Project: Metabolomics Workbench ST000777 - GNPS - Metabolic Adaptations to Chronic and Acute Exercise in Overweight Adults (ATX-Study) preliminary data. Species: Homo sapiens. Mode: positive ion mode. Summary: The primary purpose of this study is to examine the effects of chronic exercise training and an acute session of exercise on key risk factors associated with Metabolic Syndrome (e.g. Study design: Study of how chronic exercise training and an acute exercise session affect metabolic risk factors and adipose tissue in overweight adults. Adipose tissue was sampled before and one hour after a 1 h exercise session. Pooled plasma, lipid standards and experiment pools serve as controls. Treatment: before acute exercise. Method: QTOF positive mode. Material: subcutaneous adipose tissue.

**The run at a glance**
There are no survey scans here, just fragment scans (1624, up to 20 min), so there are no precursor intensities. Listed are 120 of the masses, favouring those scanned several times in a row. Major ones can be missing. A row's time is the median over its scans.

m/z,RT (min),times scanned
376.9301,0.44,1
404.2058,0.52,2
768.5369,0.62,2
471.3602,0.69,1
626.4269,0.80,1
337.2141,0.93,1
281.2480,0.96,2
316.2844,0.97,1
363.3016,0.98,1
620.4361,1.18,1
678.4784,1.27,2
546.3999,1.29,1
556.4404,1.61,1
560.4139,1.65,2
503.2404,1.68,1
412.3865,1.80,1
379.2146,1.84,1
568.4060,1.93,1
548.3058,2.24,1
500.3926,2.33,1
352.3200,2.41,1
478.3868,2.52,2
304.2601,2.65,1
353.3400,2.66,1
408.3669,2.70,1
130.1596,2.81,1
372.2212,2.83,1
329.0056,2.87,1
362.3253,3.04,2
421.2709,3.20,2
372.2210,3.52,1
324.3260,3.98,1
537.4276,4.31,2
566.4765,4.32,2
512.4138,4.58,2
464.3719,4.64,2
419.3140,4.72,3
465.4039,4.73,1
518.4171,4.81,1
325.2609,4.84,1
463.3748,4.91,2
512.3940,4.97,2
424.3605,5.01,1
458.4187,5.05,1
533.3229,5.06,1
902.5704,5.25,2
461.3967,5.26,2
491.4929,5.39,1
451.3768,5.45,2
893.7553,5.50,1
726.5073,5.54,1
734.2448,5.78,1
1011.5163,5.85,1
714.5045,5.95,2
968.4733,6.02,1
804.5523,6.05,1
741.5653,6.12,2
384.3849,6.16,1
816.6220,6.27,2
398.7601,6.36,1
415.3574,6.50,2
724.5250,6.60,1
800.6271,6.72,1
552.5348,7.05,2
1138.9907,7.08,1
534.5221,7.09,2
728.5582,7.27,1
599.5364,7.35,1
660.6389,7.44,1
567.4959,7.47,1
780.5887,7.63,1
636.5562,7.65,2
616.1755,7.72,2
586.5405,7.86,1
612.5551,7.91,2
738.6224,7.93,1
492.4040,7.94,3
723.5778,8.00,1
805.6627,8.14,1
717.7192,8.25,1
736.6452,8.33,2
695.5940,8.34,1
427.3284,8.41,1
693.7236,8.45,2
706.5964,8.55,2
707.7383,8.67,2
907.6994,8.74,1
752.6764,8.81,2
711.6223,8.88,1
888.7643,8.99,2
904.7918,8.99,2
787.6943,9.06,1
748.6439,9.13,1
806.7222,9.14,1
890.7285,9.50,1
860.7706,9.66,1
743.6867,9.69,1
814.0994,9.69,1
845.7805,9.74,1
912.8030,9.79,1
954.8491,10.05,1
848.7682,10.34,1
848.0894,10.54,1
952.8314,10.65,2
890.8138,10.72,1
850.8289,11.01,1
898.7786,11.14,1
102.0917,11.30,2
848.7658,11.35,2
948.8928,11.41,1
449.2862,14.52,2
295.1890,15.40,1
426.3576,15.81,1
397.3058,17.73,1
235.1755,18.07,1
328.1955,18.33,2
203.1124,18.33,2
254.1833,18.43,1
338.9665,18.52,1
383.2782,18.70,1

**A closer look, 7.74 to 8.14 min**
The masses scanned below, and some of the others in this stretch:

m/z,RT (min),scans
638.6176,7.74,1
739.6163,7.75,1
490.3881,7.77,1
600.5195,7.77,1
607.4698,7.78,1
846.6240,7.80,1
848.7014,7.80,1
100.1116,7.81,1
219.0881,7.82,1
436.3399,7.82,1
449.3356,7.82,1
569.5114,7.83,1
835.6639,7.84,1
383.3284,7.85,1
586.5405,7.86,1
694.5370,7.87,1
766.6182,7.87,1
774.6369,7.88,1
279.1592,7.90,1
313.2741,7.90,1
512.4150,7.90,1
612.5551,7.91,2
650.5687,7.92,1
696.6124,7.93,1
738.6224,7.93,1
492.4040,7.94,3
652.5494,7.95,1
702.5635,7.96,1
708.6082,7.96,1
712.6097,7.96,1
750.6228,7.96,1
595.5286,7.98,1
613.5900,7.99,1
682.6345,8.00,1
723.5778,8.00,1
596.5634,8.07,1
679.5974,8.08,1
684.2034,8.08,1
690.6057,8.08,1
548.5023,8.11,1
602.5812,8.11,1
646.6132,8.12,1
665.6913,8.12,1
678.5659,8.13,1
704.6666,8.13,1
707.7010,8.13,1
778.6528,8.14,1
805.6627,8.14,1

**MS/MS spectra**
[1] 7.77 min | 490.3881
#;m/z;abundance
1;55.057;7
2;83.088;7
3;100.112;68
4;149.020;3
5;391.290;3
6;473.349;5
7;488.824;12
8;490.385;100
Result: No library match. Formula candidates: C30H52NO4+, score 0.22. Fragments with one fitting formula: 100.112 C6H14N+.

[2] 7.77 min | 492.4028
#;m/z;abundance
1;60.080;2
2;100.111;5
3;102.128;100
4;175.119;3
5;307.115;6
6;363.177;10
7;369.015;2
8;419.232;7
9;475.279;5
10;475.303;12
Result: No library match. Formula candidates: C30H54NO4+, score 0.43. Fragments with one fitting formula: 102.128 C6H16N+, 100.111 C6H14N+.

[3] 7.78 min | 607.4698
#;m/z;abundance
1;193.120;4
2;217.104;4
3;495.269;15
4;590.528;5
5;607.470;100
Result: The ion is C35H68KO5+. This ion alone may not settle the call.

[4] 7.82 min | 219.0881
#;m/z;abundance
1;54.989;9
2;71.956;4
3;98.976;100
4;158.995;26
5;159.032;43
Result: Likely metal adduct ion. Confidence 0.71.

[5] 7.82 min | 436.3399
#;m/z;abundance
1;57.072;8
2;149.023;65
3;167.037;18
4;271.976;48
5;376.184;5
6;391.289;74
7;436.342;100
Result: The ion is C26H46NO4+. A better scan would help confirm this.

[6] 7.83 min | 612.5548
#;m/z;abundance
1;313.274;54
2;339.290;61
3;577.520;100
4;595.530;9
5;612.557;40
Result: Level 3: DG 16:0_18:1 | C37H70O5 | [M+NH4]+. Double-bond positions are not determined.
Assigned peaks: m/z 313.274 C19H37O3+; m/z 339.290 C21H39O3+; m/z 577.520 C37H69O4+ (H2O + NH3 lost); m/z 595.530 C37H71O5+ (NH3 lost); m/z 612.557 C37H74NO5+ precursor

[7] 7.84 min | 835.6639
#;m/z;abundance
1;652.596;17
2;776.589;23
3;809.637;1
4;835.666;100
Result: Probably SM 42:2;O2, C47H93N2O6P, as [M+Na]+. Confidence 0.82.
Assigned peaks: m/z 776.589 C44H84NNaO6P+ (C3H9N lost); m/z 835.666 C47H93N2NaO6P+ precursor

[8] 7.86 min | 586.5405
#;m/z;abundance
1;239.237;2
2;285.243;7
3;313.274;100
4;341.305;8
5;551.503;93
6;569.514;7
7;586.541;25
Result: DG 16:0_16:0, C35H68O5, [M+NH4]+; diacylglycerol by its class-specific fragments.
Assigned peaks: m/z 285.243 C17H33O3+; m/z 313.274 C19H37O3+; m/z 341.305 C21H41O3+; m/z 551.503 C35H67O4+ (H2O + NH3 lost); m/z 569.514 C35H69O5+ (NH3 lost); m/z 586.541 C35H72NO5+ precursor

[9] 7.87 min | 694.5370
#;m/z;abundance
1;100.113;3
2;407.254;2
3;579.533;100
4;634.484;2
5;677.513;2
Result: Best ion formula, uncertain: C37H77NO8P+.

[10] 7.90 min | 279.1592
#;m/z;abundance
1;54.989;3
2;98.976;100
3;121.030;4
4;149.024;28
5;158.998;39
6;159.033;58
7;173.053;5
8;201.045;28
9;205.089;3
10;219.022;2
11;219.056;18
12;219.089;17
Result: Likely calcium adduct ion: CaC10H27N2O4+. Confidence 0.73.

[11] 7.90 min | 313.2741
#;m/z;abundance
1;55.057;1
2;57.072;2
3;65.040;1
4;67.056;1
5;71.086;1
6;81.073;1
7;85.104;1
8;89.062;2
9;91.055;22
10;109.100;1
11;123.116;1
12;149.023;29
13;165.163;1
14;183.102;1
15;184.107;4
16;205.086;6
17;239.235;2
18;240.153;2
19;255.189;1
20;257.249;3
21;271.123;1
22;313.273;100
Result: The ion is C19H37O3+. A better scan would help confirm this.

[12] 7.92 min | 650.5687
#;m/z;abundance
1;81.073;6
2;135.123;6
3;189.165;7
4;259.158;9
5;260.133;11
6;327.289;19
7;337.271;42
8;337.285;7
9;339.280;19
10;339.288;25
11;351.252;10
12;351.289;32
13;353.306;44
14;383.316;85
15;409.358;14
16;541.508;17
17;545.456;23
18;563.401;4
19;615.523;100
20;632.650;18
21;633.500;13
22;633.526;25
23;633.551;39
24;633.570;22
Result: The ion is C40H76NO5+. Confidence 1.00. Class: Glycerolipids.
Assigned peaks: m/z 189.165 C14H21+; m/z 327.289 C20H39O3+; m/z 339.288 C21H39O3+; m/z 351.252 C21H35O4+; m/z 351.289 C22H39O3+; m/z 353.306 C22H41O3+; m/z 383.316 C23H43O4+; m/z 633.551 C40H73O5+ (NH3 lost)

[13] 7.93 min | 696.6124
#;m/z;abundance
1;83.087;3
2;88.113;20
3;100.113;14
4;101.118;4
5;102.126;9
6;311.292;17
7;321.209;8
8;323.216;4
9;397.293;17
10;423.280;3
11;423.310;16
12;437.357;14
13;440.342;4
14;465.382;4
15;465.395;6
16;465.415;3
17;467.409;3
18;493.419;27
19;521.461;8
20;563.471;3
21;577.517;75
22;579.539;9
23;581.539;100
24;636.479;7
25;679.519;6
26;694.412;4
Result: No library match. No formula scored well. Fragments with one fitting formula: 100.113 C6H14N+, 88.113 C5H14N+.

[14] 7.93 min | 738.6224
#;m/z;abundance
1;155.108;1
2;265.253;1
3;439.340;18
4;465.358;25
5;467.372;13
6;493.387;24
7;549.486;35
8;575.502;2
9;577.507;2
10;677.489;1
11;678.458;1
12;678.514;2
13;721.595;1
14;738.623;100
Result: Best ion formula, uncertain: C44H84NO7+.
Assigned peaks: m/z 439.340 C26H47O5+; m/z 465.358 C28H49O5+; m/z 467.372 C28H51O5+; m/z 493.387 C30H53O5+; m/z 549.486 C35H65O4+; m/z 575.502 C37H67O4+; m/z 721.595 C44H81O7+ (NH3 lost); m/z 738.623 C44H84NO7+ precursor

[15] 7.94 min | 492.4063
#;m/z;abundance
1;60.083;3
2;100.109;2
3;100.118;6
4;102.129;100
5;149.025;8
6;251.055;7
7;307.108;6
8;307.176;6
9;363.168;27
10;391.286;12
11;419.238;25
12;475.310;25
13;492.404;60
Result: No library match. Formula candidates: C30H54NO4+, score 0.13. Fragments with one fitting formula: 102.129 C6H16N+.

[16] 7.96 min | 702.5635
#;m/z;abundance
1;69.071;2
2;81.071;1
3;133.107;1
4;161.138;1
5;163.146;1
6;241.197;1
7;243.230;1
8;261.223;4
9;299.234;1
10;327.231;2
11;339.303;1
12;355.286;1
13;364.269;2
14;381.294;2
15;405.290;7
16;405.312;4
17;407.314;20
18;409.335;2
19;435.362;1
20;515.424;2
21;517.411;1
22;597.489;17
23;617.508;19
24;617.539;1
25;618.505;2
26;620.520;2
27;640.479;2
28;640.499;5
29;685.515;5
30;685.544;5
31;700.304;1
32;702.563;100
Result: The ion is C43H76NO6+. Confidence 0.93. Class: Glycerolipids. A better scan would help confirm this.
Assigned peaks: m/z 241.197 C18H25+; m/z 261.223 C18H29O+; m/z 327.231 C22H31O2+; m/z 355.286 C21H39O4+; m/z 364.269 C18H38NO6+; m/z 407.314 C25H43O4+; m/z 597.489 C39H65O4+; m/z 618.505 C38H68NO5+ (C5H8O lost); m/z 640.499 C40H66NO5+; m/z 685.544 C43H73O6+ (NH3 lost); m/z 702.563 C43H76NO6+ precursor

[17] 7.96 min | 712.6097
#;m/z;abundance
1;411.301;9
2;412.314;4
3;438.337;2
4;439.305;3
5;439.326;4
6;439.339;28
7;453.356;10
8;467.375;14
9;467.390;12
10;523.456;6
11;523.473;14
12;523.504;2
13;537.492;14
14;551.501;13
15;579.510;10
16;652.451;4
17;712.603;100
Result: Best ion formula, uncertain: C42H82NO7+. A better scan would help confirm this. Confidence 0.80.
Assigned peaks: m/z 439.339 C26H47O5+; m/z 453.356 C27H49O5+; m/z 467.375 C28H51O5+; m/z 523.473 C33H63O4+; m/z 537.492 C34H65O4+; m/z 551.501 C35H67O4+; m/z 579.510 C40H67O2+; m/z 712.603 C42H82NO7+ precursor

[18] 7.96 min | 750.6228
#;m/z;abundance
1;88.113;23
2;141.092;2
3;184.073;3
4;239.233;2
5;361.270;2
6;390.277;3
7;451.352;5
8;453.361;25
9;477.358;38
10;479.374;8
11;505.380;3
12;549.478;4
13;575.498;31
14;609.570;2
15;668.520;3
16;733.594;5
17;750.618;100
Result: Best ion formula, uncertain: C45H84NO7+. Confidence 0.79.
Assigned peaks: m/z 141.092 C8H13O2+; m/z 453.361 C27H49O5+; m/z 477.358 C29H49O5+; m/z 479.374 C29H51O5+; m/z 733.594 C45H81O7+ (NH3 lost); m/z 750.618 C45H84NO7+ precursor

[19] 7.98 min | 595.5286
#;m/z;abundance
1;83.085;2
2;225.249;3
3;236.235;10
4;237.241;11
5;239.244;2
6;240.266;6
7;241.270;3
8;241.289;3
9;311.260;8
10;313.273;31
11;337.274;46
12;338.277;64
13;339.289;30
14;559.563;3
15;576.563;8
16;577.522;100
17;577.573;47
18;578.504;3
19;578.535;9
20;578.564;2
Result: Comes out with scan 6, and together they fit one molecule, C37H70O5, as [M+NH4]+ there and [M+H]+ here. That would make the ion C37H71O5+.
Assigned peaks: m/z 311.260 C19H35O3+; m/z 313.273 C19H37O3+; m/z 337.274 C21H37O3+; m/z 339.289 C21H39O3+; m/z 577.522 C37H69O4+ (H2O lost)

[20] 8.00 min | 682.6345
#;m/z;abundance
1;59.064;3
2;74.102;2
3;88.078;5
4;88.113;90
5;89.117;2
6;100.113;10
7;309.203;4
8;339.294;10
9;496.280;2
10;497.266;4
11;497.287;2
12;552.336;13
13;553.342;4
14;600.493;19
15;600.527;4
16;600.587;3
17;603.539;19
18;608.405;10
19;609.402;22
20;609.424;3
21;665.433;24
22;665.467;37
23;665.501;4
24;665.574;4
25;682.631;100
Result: Ion C42H84NO5+, likely [M+H]+ of C42H83NO5; structure open.

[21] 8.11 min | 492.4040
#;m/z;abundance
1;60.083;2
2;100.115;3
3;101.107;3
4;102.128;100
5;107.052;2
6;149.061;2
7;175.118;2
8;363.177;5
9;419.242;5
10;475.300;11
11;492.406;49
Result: Best ion formula, uncertain: C30H54NO4+. A better scan would help confirm this. Confidence 0.77.

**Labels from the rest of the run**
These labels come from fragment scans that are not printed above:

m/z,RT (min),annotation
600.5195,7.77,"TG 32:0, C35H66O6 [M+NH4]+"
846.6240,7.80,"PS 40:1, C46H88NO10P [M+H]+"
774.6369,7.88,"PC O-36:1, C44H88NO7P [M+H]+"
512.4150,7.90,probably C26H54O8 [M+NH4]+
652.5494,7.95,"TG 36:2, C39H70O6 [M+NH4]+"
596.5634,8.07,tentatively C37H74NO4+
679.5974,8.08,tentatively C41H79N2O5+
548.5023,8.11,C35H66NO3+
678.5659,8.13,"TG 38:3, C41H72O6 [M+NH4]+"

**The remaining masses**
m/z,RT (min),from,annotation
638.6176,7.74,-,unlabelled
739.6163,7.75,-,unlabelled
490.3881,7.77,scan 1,unlabelled
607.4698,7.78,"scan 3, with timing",probably [M+K]+ of the molecule that gives 586.5405 (DG 16:0_16:0)
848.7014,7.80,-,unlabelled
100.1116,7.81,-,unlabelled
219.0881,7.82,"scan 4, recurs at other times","probably a metal adduct ion (perhaps background, or a peak's tail)"
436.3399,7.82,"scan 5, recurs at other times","probably C26H46NO4+ (perhaps background, or a peak's tail)"
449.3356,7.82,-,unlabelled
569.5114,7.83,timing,probably [M+H]+ of the molecule that gives 586.5405 (DG 16:0_16:0)
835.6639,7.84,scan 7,"likely SM 42:2;O2, C47H93N2O6P [M+Na]+"
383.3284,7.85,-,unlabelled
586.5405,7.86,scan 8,"DG 16:0_16:0, C35H68O5 [M+NH4]+"
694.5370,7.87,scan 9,tentatively C37H77NO8P+
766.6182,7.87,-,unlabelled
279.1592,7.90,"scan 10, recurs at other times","probably a calcium adduct ion (perhaps background, or a peak's tail)"
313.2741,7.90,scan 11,probably C19H37O3+
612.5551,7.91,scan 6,"DG 16:0_18:1, C37H70O5 [M+NH4]+"
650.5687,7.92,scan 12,C40H76NO5+
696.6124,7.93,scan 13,unlabelled
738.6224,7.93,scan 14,tentatively C44H84NO7+
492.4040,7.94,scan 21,tentatively C30H54NO4+
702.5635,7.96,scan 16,probably C43H76NO6+
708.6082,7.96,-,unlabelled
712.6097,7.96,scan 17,tentatively C42H82NO7+
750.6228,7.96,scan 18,tentatively C45H84NO7+
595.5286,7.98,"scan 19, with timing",probably [M+H]+ of the molecule that gives 612.5551 (DG 16:0_18:1)
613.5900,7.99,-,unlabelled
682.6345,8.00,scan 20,probably C42H83NO5 [M+H]+
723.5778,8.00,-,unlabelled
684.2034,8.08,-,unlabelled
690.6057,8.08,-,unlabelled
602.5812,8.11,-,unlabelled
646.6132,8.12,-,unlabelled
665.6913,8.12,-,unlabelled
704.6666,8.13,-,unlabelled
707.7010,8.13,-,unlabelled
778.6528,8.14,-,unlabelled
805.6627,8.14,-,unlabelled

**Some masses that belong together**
- At 7.86 min, 3 masses probably come from one molecule, DG 16:0_16:0 (C35H68O5): 586.5405 [M+NH4]+, 569.5114 [M+H]+ and 607.4698 [M+K]+.
- At 7.91 min, 2 masses probably come from one molecule, DG 16:0_18:1 (C37H70O5): 612.5551 [M+NH4]+ and 595.5286 [M+H]+.